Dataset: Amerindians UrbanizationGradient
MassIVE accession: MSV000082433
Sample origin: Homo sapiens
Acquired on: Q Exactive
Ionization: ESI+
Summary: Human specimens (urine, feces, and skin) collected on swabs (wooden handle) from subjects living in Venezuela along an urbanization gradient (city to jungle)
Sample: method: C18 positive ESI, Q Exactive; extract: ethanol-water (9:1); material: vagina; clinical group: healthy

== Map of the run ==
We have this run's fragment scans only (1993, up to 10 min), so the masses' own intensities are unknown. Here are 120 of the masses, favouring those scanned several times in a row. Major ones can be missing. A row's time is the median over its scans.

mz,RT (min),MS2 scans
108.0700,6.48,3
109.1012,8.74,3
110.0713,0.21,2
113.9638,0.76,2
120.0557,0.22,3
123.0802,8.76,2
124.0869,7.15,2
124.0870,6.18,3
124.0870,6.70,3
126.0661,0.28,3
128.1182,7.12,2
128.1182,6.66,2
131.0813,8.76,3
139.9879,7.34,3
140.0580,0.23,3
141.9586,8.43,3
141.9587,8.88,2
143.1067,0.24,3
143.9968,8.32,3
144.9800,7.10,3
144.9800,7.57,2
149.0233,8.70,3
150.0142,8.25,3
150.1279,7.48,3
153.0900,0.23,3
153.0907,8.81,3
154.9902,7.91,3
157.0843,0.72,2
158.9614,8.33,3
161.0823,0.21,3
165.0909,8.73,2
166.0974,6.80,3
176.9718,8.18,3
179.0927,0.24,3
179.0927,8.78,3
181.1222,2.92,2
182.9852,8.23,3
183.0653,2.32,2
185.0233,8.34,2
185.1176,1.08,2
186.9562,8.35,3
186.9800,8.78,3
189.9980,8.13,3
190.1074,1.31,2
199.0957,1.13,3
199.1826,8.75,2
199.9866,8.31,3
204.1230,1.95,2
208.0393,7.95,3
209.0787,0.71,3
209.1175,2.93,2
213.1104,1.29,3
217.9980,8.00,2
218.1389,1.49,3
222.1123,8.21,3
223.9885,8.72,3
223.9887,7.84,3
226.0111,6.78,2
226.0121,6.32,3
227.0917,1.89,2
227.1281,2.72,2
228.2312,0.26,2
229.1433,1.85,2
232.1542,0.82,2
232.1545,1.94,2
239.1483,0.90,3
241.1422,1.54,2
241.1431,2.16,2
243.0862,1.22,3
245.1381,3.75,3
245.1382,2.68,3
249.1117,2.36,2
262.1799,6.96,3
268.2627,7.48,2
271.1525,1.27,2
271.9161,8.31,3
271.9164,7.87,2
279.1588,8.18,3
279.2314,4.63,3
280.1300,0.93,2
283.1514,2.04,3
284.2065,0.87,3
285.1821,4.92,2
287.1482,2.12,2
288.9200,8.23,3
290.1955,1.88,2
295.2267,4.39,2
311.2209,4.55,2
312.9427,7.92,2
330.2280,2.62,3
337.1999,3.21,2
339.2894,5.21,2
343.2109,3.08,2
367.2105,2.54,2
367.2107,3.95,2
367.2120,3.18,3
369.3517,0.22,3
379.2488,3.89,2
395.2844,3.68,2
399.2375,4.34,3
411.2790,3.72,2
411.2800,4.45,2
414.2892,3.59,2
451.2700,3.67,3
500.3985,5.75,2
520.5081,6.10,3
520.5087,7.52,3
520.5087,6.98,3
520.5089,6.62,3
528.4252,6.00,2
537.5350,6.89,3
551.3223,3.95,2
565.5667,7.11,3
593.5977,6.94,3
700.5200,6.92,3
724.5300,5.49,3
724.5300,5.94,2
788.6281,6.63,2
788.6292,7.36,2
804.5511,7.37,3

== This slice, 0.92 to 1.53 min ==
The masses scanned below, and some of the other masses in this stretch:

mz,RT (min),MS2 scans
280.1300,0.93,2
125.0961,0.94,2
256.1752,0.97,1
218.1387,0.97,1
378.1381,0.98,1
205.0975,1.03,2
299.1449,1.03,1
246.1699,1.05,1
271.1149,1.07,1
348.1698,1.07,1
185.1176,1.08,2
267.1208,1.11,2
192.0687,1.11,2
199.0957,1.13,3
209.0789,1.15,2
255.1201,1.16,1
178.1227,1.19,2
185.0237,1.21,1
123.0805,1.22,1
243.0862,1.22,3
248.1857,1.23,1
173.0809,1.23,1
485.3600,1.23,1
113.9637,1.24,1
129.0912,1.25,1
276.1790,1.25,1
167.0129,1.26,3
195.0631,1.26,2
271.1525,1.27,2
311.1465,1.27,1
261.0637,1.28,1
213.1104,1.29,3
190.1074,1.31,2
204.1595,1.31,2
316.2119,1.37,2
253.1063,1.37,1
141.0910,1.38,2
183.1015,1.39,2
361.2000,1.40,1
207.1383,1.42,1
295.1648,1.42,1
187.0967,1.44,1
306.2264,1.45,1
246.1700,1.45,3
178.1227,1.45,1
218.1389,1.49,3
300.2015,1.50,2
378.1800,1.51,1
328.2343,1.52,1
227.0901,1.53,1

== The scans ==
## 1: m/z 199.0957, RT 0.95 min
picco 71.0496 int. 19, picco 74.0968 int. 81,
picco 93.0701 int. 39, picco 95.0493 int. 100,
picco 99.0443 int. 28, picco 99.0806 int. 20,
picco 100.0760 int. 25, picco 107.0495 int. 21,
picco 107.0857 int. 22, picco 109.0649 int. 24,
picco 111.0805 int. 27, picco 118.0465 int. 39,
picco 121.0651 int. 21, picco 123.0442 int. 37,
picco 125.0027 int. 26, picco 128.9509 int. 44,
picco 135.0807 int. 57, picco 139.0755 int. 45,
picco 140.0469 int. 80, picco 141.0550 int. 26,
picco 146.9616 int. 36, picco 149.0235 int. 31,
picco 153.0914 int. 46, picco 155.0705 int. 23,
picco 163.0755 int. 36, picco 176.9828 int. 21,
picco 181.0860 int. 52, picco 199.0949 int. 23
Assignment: C10H15O4+; most likely C10H14O4 as [M+H]+. No structure assigned. This scan alone may not settle the call.
Peaks:
  199.0949: C10H15O4+ (precursor)
  181.0860: C10H13O3+ (H2O lost)
  163.0755: C10H11O2+ (2 H2O lost)
  155.0705: C8H11O3+ (C2H4O lost)
  153.0914: C9H13O2+ (CH2O2 lost)
  141.0550: C7H9O3+ (C3H6O lost)
  140.0469: C7H8O3+•
  139.0755: C8H11O2+ (C2H4O2 lost)
  135.0807: C9H11O+ (CH2O2 + H2O lost)
  123.0442: C7H7O2+ (C3H8O2 lost)
  121.0651: C8H9O+ (C2H6O3 lost)
  111.0805: C7H11O+ (C3H4O3 lost)
  109.0649: C7H9O+ (C3H6O3 lost)
  107.0857: C8H11+ (C2H4O4 lost)
  107.0495: C7H7O+ (C3H8O3 lost)
  99.0806: C6H11O+
  99.0443: C5H7O2+
  95.0493: C6H7O+
  93.0701: C7H9+
  71.0496: C4H7O+

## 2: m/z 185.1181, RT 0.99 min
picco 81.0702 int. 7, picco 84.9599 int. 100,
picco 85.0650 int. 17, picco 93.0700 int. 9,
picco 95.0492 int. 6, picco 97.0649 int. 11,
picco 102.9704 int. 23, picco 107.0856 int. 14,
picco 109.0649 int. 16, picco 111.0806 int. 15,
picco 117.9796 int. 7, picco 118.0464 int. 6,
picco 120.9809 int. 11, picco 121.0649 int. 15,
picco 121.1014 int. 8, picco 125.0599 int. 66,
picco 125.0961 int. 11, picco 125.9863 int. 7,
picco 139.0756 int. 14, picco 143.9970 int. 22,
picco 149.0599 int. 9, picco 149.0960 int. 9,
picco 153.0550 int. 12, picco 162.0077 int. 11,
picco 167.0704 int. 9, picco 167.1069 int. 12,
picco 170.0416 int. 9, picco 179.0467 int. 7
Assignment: C10H17O3+; most likely C10H16O3 as [M+H]+. No structure assigned.
Peaks:
  167.1069: C10H15O2+ (H2O lost)
  149.0960: C10H13O+ (2 H2O lost)
  139.0756: C8H11O2+ (C2H6O lost)
  125.0599: C7H9O2+ (C3H8O lost)
  121.0649: C8H9O+
  111.0806: C7H11O+ (C3H6O2 lost)
  109.0649: C7H9O+ (C3H8O2 lost)
  107.0856: C8H11+ (C2H6O3 lost)
  97.0649: C6H9O+ (C4H8O2 lost)
  95.0492: C6H7O+ (C4H10O2 lost)
  93.0700: C7H9+ (C3H8O3 lost)
  85.0650: C5H9O+
  81.0702: C6H9+

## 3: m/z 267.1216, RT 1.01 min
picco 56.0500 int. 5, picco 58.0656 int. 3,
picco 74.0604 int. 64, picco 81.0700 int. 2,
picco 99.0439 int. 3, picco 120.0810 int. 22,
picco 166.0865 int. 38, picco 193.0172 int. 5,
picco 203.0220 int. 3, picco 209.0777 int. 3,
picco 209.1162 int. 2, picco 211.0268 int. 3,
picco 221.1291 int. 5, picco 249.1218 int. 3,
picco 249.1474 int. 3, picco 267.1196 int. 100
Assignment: Fragments with one fitting formula: 120.0810 C8H10N+, 74.0604 C3H8NO+, 56.0500 C3H6N+. Often a marker: 120.0810 (phenylalanine immonium); isomers are possible. No confident formula. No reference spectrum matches.

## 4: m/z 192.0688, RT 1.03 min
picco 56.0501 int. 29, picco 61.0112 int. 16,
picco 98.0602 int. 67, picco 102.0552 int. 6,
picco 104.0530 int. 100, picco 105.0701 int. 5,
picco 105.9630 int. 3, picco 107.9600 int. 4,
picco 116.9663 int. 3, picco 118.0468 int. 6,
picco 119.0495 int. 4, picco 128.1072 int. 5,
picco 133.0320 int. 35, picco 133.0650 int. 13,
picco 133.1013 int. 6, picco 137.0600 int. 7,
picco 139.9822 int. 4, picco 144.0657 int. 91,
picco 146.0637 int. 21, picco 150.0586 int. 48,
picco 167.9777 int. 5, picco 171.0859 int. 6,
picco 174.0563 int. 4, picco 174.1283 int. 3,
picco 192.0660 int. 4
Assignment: N-acetyl-dl-methionine, C7H13NO3S, [M+H]+, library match (level 2). SMILES CSCCC(N=C(C)O)C(=O)O The spectrum does not separate it from CCCC(=O)NC(CS)C(=O)O.
Peaks:
  150.0586: C5H12NO2S+ (C2H2O lost)
  146.0637: C6H12NOS+ (CH2O2 lost)
  144.0657: C6H10NO3+ (CH4S lost)
  133.0320: C5H9O2S+ (C2H5NO lost)
  104.0530: C4H10NS+ (C3H4O3 lost)
  102.0552: C4H8NO2+ (C3H6OS lost)
  98.0602: C5H8NO+ (C2H6O2S lost)
  61.0112: C2H5S+
  56.0501: C3H6N+

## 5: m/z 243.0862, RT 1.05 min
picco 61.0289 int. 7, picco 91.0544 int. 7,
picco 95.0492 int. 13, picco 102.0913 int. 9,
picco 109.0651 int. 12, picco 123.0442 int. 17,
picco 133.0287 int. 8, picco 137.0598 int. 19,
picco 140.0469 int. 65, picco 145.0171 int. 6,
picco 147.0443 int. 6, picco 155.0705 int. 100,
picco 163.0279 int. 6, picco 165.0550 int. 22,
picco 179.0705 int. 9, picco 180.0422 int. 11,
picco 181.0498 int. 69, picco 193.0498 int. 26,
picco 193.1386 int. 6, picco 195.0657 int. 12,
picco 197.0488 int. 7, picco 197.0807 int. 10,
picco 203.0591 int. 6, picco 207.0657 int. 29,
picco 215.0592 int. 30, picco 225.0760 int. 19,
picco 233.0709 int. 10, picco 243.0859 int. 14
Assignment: C11H15O6+; most likely C11H14O6 as [M+H]+. No structure assigned. Likely class: Organooxygen compounds.
Candidates for C11H14O6 [M+H]+, with the chance of each:
  2,3-dihydroxy-1-(4-hydroxy-3,5-dimethoxyphenyl)propan-1-one, COc1cc(C(=O)C(O)CO)cc(OC)c1O 48%
  methyl 2-hydroxy-2-(4-hydroxy-3,5-dimethoxyphenyl)acetate, COC(=O)C(O)c1cc(OC)c(O)c(OC)c1 4%
  something else 48%
Peaks:
  243.0859: C11H15O6+ (precursor)
  225.0760: C11H13O5+ (H2O lost)
  207.0657: C11H11O4+ (2 H2O lost)
  197.0807: C10H13O4+ (CH2O2 lost)
  195.0657: C10H11O4+ (CH4O2 lost)
  193.0498: C10H9O4+
  181.0498: C9H9O4+ (C2H6O2 lost)
  180.0422: C9H8O4+•
  179.0705: C10H11O3+ (CH2O2 + H2O lost)
  165.0550: C9H9O3+ (C2H6O3 lost)
  155.0705: C8H11O3+ (C3H4O3 lost)
  147.0443: C9H7O2+
  140.0469: C7H8O3+•
  137.0598: C8H9O2+
  133.0287: C8H5O2+
  123.0442: C7H7O2+
  109.0651: C7H9O+
  95.0492: C6H7O+
  91.0544: C7H7+
  61.0289: C2H5O2+

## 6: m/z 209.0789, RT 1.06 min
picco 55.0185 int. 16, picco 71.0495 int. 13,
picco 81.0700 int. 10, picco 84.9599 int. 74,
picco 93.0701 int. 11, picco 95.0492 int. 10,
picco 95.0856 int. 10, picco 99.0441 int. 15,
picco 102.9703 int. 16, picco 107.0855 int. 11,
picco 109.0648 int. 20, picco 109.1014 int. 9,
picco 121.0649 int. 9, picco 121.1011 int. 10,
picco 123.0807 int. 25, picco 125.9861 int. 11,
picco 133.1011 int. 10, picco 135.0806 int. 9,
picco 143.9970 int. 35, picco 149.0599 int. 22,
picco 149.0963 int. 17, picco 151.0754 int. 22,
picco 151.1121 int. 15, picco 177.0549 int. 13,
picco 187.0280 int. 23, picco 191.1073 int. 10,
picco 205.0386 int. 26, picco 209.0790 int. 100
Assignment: The ion is C9H14NaO4+. This ion alone may not settle the call.

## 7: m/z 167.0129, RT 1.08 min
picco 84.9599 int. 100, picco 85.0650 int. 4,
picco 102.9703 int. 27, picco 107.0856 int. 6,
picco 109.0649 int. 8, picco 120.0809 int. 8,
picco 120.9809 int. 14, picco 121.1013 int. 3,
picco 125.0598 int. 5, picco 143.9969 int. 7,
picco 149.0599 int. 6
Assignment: Reads as inorganic or metal-containing ion.

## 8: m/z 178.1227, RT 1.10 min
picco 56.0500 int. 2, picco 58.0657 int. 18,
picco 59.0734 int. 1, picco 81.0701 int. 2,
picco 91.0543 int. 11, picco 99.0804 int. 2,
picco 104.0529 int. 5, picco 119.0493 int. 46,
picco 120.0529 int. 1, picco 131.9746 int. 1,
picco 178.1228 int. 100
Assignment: The ion is C11H16NO+.
Candidates for C11H16NO [M]+, with the chance of each:
  (3-formylphenyl)methyl-trimethylazanium, C[N+](C)(C)Cc1cccc(C=O)c1 30%
  (2-formylphenyl)methyl-trimethylazanium, C[N+](C)(C)Cc1ccccc1C=O 27%
  trimethyl(phenacyl)azanium, C[N+](C)(C)CC(=O)c1ccccc1 16%
  (4-formylphenyl)methyl-trimethylazanium, C[N+](C)(C)Cc1ccc(C=O)cc1 4%
  something else 23%
Peaks:
  178.1228: C11H16NO+ (precursor)
  119.0493: C8H7O+ (C3H9N lost)
  99.0804: C6H11O+ (C5H5N lost)
  91.0543: C7H7+ (C4H9NO lost)
  58.0657: C3H8N+
  56.0500: C3H6N+

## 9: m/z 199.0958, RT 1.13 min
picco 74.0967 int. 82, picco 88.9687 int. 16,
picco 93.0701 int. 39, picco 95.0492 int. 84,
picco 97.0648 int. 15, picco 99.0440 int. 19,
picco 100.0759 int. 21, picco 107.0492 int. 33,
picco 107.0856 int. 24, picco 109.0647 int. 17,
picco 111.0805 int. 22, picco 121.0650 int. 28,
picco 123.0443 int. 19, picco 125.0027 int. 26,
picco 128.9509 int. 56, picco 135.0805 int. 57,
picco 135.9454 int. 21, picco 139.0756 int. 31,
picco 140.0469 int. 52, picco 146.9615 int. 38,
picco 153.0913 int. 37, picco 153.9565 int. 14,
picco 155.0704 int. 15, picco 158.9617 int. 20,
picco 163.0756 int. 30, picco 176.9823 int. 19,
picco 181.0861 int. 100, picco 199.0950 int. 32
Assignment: The ion is C10H15O4+. This scan alone may not settle the call.
Peaks:
  199.0950: C10H15O4+ (precursor)
  181.0861: C10H13O3+ (H2O lost)
  163.0756: C10H11O2+ (2 H2O lost)
  155.0704: C8H11O3+ (C2H4O lost)
  153.0913: C9H13O2+ (CH2O2 lost)
  140.0469: C7H8O3+•
  139.0756: C8H11O2+ (C2H4O2 lost)
  135.0805: C9H11O+ (CH2O2 + H2O lost)
  123.0443: C7H7O2+ (C3H8O2 lost)
  121.0650: C8H9O+ (C2H6O3 lost)
  111.0805: C7H11O+ (C3H4O3 lost)
  109.0647: C7H9O+ (C3H6O3 lost)
  107.0856: C8H11+ (C2H4O4 lost)
  107.0492: C7H7O+ (C3H8O3 lost)
  99.0440: C5H7O2+
  97.0648: C6H9O+
  95.0492: C6H7O+
  93.0701: C7H9+

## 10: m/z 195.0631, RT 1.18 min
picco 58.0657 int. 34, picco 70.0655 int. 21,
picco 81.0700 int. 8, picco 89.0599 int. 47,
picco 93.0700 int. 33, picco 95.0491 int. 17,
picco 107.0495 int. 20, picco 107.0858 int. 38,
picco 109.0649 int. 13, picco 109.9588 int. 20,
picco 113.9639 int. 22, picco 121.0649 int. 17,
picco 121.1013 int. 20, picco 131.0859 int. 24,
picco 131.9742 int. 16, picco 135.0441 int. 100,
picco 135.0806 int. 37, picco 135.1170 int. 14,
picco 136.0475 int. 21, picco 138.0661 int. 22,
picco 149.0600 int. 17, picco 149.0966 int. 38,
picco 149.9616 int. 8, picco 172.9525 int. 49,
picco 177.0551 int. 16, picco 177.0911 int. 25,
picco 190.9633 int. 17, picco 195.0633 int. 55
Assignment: Fragments with one fitting formula: 138.0661 C6H8N3O+, 93.0700 C7H9+, 89.0599 C4H9O2+, 81.0700 C6H9+, 58.0657 C3H8N+. Often a marker: 89.0599 (polyethylene glycol unit); isomers are possible. No confident formula. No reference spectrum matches.

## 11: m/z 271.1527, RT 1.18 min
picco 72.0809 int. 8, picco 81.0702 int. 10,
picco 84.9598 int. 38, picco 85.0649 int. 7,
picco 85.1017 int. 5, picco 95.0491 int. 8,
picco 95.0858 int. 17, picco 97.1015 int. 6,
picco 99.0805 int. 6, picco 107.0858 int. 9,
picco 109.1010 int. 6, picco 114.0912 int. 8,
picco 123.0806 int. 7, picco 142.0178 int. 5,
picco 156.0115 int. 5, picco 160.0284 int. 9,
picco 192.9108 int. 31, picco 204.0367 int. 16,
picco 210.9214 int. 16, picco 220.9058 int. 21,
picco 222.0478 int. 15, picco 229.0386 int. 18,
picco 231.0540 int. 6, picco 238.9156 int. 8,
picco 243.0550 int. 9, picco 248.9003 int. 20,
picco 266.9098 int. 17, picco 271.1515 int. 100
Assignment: Tentative composition C12H24NaO5+. This scan alone may not settle the call. Some main peaks are unassigned, so the spectrum may be mixed.

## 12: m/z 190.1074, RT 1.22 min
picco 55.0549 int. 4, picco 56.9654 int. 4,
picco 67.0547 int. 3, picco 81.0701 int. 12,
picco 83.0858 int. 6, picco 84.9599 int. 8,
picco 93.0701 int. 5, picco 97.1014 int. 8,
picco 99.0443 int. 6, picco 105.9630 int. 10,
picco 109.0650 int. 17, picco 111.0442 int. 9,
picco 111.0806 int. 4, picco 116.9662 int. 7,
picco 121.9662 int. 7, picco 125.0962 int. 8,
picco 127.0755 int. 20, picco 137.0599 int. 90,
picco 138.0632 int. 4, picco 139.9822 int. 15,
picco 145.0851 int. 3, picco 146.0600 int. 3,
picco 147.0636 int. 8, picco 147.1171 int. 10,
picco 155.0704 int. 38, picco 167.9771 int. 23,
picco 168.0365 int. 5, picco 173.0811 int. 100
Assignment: C8H16NO4+; most likely C8H12O4 as [M+NH4]+. No structure assigned.
Peaks:
  173.0811: C8H13O4+ (NH3 lost)
  155.0704: C8H11O3+ (H2O + NH3 lost)
  137.0599: C8H9O2+ (2 H2O + NH3 lost)
  127.0755: C7H11O2+ (CH5NO2 lost)
  111.0442: C6H7O2+
  109.0650: C7H9O+
  99.0443: C5H7O2+ (C3H9NO2 lost)
  97.1014: C7H13+ (CH3NO4 lost)
  93.0701: C7H9+
  83.0858: C6H11+
  81.0701: C6H9+

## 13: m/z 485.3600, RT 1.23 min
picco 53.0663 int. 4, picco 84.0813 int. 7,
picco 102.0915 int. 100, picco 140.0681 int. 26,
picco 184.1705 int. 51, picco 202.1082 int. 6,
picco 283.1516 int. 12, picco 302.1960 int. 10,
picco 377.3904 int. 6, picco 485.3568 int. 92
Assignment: C26H49N2O6+; most likely C26H48N2O6 as [M+H]+. No structure assigned.
Candidates for C26H48N2O6 [M+H]+, with the chance of each:
  CC1(C)CC(OC(=O)CCC(=O)OC2CC(C)(C)N(CCO)C(C)(C)C2)CC(C)(C)N1CCO 49%
  CCON1C(C)(C)CC(OC(=O)CCC(=O)OC2CC(C)(C)N(OCC)C(C)(C)C2)CC1(C)C 5%
  something else 46%
Peaks:
  485.3568: C26H49N2O6+ (precursor)
  302.1960: C15H28NO5+
  202.1082: C9H16NO4+
  184.1705: C11H22NO+
  102.0915: C5H12NO+
  84.0813: C5H10N+

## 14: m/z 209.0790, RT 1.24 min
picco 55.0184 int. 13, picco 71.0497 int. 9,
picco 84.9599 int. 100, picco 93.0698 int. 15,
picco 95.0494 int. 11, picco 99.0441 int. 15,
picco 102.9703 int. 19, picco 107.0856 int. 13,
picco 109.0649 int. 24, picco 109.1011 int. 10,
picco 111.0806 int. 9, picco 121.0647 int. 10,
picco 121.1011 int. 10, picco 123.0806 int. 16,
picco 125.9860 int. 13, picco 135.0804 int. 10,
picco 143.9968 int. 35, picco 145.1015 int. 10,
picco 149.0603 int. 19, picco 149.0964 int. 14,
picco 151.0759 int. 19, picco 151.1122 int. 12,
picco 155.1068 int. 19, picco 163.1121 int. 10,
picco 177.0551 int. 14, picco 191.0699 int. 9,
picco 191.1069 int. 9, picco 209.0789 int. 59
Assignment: The ion is C9H14NaO4+. This ion alone may not settle the call.

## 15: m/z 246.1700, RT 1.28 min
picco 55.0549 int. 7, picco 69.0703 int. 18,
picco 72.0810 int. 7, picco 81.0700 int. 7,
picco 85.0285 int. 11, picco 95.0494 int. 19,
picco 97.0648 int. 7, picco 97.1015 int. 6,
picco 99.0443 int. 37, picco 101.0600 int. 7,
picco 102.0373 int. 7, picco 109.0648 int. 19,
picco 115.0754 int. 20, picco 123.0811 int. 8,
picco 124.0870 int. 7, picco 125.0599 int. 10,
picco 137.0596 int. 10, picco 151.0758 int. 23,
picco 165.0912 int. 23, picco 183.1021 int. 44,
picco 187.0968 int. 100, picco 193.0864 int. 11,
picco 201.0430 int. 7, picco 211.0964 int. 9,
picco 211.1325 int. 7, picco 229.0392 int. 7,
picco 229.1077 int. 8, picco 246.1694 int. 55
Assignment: The ion is C12H24NO4+.
Peaks:
  246.1694: C12H24NO4+ (precursor)
  211.1325: C12H19O3+ (H2O + NH3 lost)
  187.0968: C9H15O4+ (C3H9N lost)
  183.1021: C10H15O3+
  165.0912: C10H13O2+
  151.0758: C9H11O2+
  125.0599: C7H9O2+
  115.0754: C6H11O2+
  109.0648: C7H9O+
  101.0600: C5H9O2+
  99.0443: C5H7O2+
  97.1015: C7H13+
  97.0648: C6H9O+
  95.0494: C6H7O+
  85.0285: C4H5O2+
  81.0700: C6H9+
  69.0703: C5H9+
  55.0549: C4H7+

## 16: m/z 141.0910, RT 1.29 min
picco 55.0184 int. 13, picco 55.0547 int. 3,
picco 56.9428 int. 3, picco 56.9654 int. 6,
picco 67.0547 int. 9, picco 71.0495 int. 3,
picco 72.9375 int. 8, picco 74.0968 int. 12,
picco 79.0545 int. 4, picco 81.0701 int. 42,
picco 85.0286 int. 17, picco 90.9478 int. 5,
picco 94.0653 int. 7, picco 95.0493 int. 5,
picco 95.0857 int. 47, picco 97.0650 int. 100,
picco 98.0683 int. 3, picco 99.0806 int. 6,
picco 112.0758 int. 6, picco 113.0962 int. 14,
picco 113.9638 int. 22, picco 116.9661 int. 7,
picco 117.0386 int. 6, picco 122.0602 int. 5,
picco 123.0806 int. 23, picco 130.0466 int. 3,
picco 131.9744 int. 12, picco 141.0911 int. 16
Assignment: The ion is C8H13O2+.
Candidates, with the chance of each:
  3-(oxan-2-yl)propanoic acid, O=C(O)CCC1CCCCO1 as [M+H-H2O]+ 22%
  Dimedone, CC1(C)CC(=O)CC(=O)C1 as [M+H]+ 10%
  5-(1-hydroxy-2-methylpropyl)oxolan-2-one, CC(C)C(O)C1CCC(=O)O1 as [M+H-H2O]+ 6%
  something else 62%
Peaks:
  141.0911: C8H13O2+ (precursor)
  113.0962: C7H13O+ (CO lost)
  99.0806: C6H11O+ (C2H2O lost)
  97.0650: C6H9O+ (C2H4O lost)
  95.0857: C7H11+ (CH2O2 lost)
  95.0493: C6H7O+ (C2H6O lost)
  85.0286: C4H5O2+ (C4H8 lost)
  81.0701: C6H9+ (C2H4O2 lost)
  79.0545: C6H7+ (C2H6O2 lost)
  67.0547: C5H7+ (C3H6O2 lost)
  55.0184: C3H3O+ (C5H10O lost)

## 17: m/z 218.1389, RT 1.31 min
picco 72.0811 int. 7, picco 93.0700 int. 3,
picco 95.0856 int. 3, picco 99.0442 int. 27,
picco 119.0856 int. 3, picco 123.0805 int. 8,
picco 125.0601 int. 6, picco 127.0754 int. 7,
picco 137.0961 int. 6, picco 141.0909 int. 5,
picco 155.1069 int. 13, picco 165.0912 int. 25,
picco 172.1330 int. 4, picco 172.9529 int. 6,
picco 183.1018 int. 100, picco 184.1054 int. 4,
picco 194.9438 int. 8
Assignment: C10H20NO4+; most likely C10H16O4 as [M+NH4]+. No structure assigned.
Candidates for C10H16O4 [M+NH4]+, with the chance of each:
  6,9-dioxo-decanoic acid, CC(=O)CCC(=O)CCCCC(=O)O 18%
  something else 82%
Peaks:
  183.1018: C10H15O3+ (H2O + NH3 lost)
  172.1330: C9H18NO2+ (CH2O2 lost)
  165.0912: C10H13O2+ (2 H2O + NH3 lost)
  155.1069: C9H15O2+ (CH5NO2 lost)
  141.0909: C8H13O2+ (C2H7NO2 lost)
  137.0961: C9H13O+
  127.0754: C7H11O2+ (C3H9NO2 lost)
  125.0601: C7H9O2+
  99.0442: C5H7O2+

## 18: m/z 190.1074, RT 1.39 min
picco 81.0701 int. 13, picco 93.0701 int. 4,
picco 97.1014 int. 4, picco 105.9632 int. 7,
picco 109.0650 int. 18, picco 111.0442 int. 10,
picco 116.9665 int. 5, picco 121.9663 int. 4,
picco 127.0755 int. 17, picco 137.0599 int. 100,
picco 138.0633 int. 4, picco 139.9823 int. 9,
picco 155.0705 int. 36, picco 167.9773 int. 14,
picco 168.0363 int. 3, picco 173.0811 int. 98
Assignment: The ion is C8H16NO4+.
Peaks:
  173.0811: C8H13O4+ (NH3 lost)
  155.0705: C8H11O3+ (H2O + NH3 lost)
  137.0599: C8H9O2+ (2 H2O + NH3 lost)
  127.0755: C7H11O2+ (CH5NO2 lost)
  111.0442: C6H7O2+
  109.0650: C7H9O+
  97.1014: C7H13+ (CH3NO4 lost)
  93.0701: C7H9+
  81.0701: C6H9+

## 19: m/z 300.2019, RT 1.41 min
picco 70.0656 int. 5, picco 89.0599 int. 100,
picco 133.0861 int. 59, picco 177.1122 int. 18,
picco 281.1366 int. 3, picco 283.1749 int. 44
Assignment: [M+NH4]+ of C12H26O7: Hexaethylene glycol, OCCOCCOCCOCCOCCOCCO. Likely class: Organooxygen compounds.
Candidates for C12H26O7 [M+NH4]+, with the chance of each:
  Hexaethylene glycol, OCCOCCOCCOCCOCCOCCO 94%
  something else 6%
Peaks:
  283.1749: C12H27O7+ (NH3 lost)
  89.0599: C4H9O2+ from *CCOCCO

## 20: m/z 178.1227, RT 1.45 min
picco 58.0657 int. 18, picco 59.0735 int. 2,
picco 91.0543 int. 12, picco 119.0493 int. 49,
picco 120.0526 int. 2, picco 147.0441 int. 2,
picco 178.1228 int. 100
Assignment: The ion is C11H16NO+. Likely class: Benzene and substituted derivatives.
Candidates for C11H16NO [M]+, with the chance of each:
  (3-formylphenyl)methyl-trimethylazanium, C[N+](C)(C)Cc1cccc(C=O)c1 31%
  (2-formylphenyl)methyl-trimethylazanium, C[N+](C)(C)Cc1ccccc1C=O 27%
  trimethyl(phenacyl)azanium, C[N+](C)(C)CC(=O)c1ccccc1 16%
  (4-formylphenyl)methyl-trimethylazanium, C[N+](C)(C)Cc1ccc(C=O)cc1 4%
  something else 22%
Peaks:
  178.1228: C11H16NO+ (precursor)
  119.0493: C8H7O+ (C3H9N lost)
  91.0543: C7H7+ (C4H9NO lost)
  58.0657: C3H8N+

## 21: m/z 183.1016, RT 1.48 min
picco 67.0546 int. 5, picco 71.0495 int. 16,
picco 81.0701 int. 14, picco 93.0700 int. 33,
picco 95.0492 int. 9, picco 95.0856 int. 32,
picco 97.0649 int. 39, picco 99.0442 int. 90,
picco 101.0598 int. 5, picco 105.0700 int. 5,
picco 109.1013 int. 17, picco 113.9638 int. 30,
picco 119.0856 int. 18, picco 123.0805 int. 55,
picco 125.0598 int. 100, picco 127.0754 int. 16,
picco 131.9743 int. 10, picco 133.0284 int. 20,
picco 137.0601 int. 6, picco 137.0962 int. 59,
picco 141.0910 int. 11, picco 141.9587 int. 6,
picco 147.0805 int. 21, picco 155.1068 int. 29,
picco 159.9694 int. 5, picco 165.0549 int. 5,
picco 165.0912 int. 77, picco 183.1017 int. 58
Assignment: The ion is C10H15O3+.
Peaks:
  183.1017: C10H15O3+ (precursor)
  165.0912: C10H13O2+ (H2O lost)
  155.1068: C9H15O2+ (CO lost)
  147.0805: C10H11O+ (2 H2O lost)
  141.0910: C8H13O2+ (C2H2O lost)
  137.0962: C9H13O+ (CH2O2 lost)
  137.0601: C8H9O2+ (C2H6O lost)
  127.0754: C7H11O2+ (C3H4O lost)
  125.0598: C7H9O2+ (C3H6O lost)
  119.0856: C9H11+ (CH2O2 + H2O lost)
  109.1013: C8H13+ (C2H2O3 lost)
  105.0700: C8H9+ (C2H6O3 lost)
  101.0598: C5H9O2+ (C5H6O lost)
  99.0442: C5H7O2+ (C5H8O lost)
  97.0649: C6H9O+ (C4H6O2 lost)
  95.0856: C7H11+ (C3H4O3 lost)
  95.0492: C6H7O+ (C4H8O2 lost)
  93.0700: C7H9+ (C3H6O3 lost)
  81.0701: C6H9+
  71.0495: C4H7O+
  67.0546: C5H7+

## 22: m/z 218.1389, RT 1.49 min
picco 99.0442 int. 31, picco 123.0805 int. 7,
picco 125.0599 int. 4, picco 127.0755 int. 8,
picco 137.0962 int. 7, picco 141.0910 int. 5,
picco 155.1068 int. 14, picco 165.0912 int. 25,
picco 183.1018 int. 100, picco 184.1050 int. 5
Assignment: C10H20NO4+; most likely C10H16O4 as [M+NH4]+. No structure assigned.
Candidates for C10H16O4 [M+NH4]+, with the chance of each:
  6,9-dioxo-decanoic acid, CC(=O)CCC(=O)CCCCC(=O)O 18%
  something else 82%
Peaks:
  183.1018: C10H15O3+ (H2O + NH3 lost)
  165.0912: C10H13O2+ (2 H2O + NH3 lost)
  155.1068: C9H15O2+ (CH5NO2 lost)
  141.0910: C8H13O2+ (C2H7NO2 lost)
  137.0962: C9H13O+
  127.0755: C7H11O2+ (C3H9NO2 lost)
  125.0599: C7H9O2+
  99.0442: C5H7O2+

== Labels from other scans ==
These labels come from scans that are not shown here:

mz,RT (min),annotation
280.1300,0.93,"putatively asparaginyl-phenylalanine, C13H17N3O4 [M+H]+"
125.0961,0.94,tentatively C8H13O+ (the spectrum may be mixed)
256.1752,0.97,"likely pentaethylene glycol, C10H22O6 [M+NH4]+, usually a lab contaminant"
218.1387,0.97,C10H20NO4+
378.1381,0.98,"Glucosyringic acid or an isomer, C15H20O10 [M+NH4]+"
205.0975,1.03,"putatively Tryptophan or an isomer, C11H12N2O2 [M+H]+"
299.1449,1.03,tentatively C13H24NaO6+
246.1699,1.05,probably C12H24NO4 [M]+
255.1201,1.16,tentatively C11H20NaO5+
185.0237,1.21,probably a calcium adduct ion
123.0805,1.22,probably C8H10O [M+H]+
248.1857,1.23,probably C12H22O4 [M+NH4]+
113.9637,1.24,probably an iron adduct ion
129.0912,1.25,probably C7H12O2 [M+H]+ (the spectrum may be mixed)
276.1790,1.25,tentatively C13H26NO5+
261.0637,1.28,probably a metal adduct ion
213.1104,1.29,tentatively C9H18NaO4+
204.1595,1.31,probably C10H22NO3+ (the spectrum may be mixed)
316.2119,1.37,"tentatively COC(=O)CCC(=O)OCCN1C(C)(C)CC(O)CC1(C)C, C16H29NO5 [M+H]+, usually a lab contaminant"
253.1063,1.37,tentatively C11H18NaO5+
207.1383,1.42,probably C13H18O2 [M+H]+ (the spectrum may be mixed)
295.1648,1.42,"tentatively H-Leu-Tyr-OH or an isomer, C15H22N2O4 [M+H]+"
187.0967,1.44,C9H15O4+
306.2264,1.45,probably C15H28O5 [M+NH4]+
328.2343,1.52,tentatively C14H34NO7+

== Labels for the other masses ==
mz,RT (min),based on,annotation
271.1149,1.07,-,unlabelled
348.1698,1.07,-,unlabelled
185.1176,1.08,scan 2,probably C10H16O3 [M+H]+
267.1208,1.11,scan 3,unlabelled
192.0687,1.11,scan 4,"putatively N-acetyl-dl-methionine or an isomer, C7H13NO3S [M+H]+"
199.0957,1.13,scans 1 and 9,probably C10H14O4 [M+H]+
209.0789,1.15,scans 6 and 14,probably C9H14NaO4+
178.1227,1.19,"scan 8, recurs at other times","C11H16NO+ (perhaps background, or a peak's tail)"
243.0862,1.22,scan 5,probably C11H14O6 [M+H]+
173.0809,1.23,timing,probably [M+H]+ of the molecule that gives 190.1074 (C8H12O4)
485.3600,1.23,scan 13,probably C26H48N2O6 [M+H]+
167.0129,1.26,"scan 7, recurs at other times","probably an inorganic or metal-containing ion (perhaps background, or a peak's tail)"
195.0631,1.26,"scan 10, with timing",probably [M+Na]+ of the molecule that gives 190.1074 (C8H12O4)
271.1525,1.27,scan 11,tentatively C12H24NaO5+ (the spectrum may be mixed)
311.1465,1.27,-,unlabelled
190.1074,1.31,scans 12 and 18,probably C8H12O4 [M+NH4]+
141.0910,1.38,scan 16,C8H13O2+
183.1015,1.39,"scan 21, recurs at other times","C10H15O3+ (perhaps background, or a peak's tail)"
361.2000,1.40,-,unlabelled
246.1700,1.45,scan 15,C12H24NO4+
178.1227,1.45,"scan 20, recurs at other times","C11H16NO+ (perhaps background, or a peak's tail)"
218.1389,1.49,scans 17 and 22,probably C10H16O4 [M+NH4]+
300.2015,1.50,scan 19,"Hexaethylene glycol, C12H26O7 [M+NH4]+, usually a lab contaminant"
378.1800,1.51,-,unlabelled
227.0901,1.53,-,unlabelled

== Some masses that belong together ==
- At 1.31 min, 3 masses probably come from one molecule, C8H12O4: 190.1074 [M+NH4]+, 173.0809 [M+H]+ and 195.0631 [M+Na]+.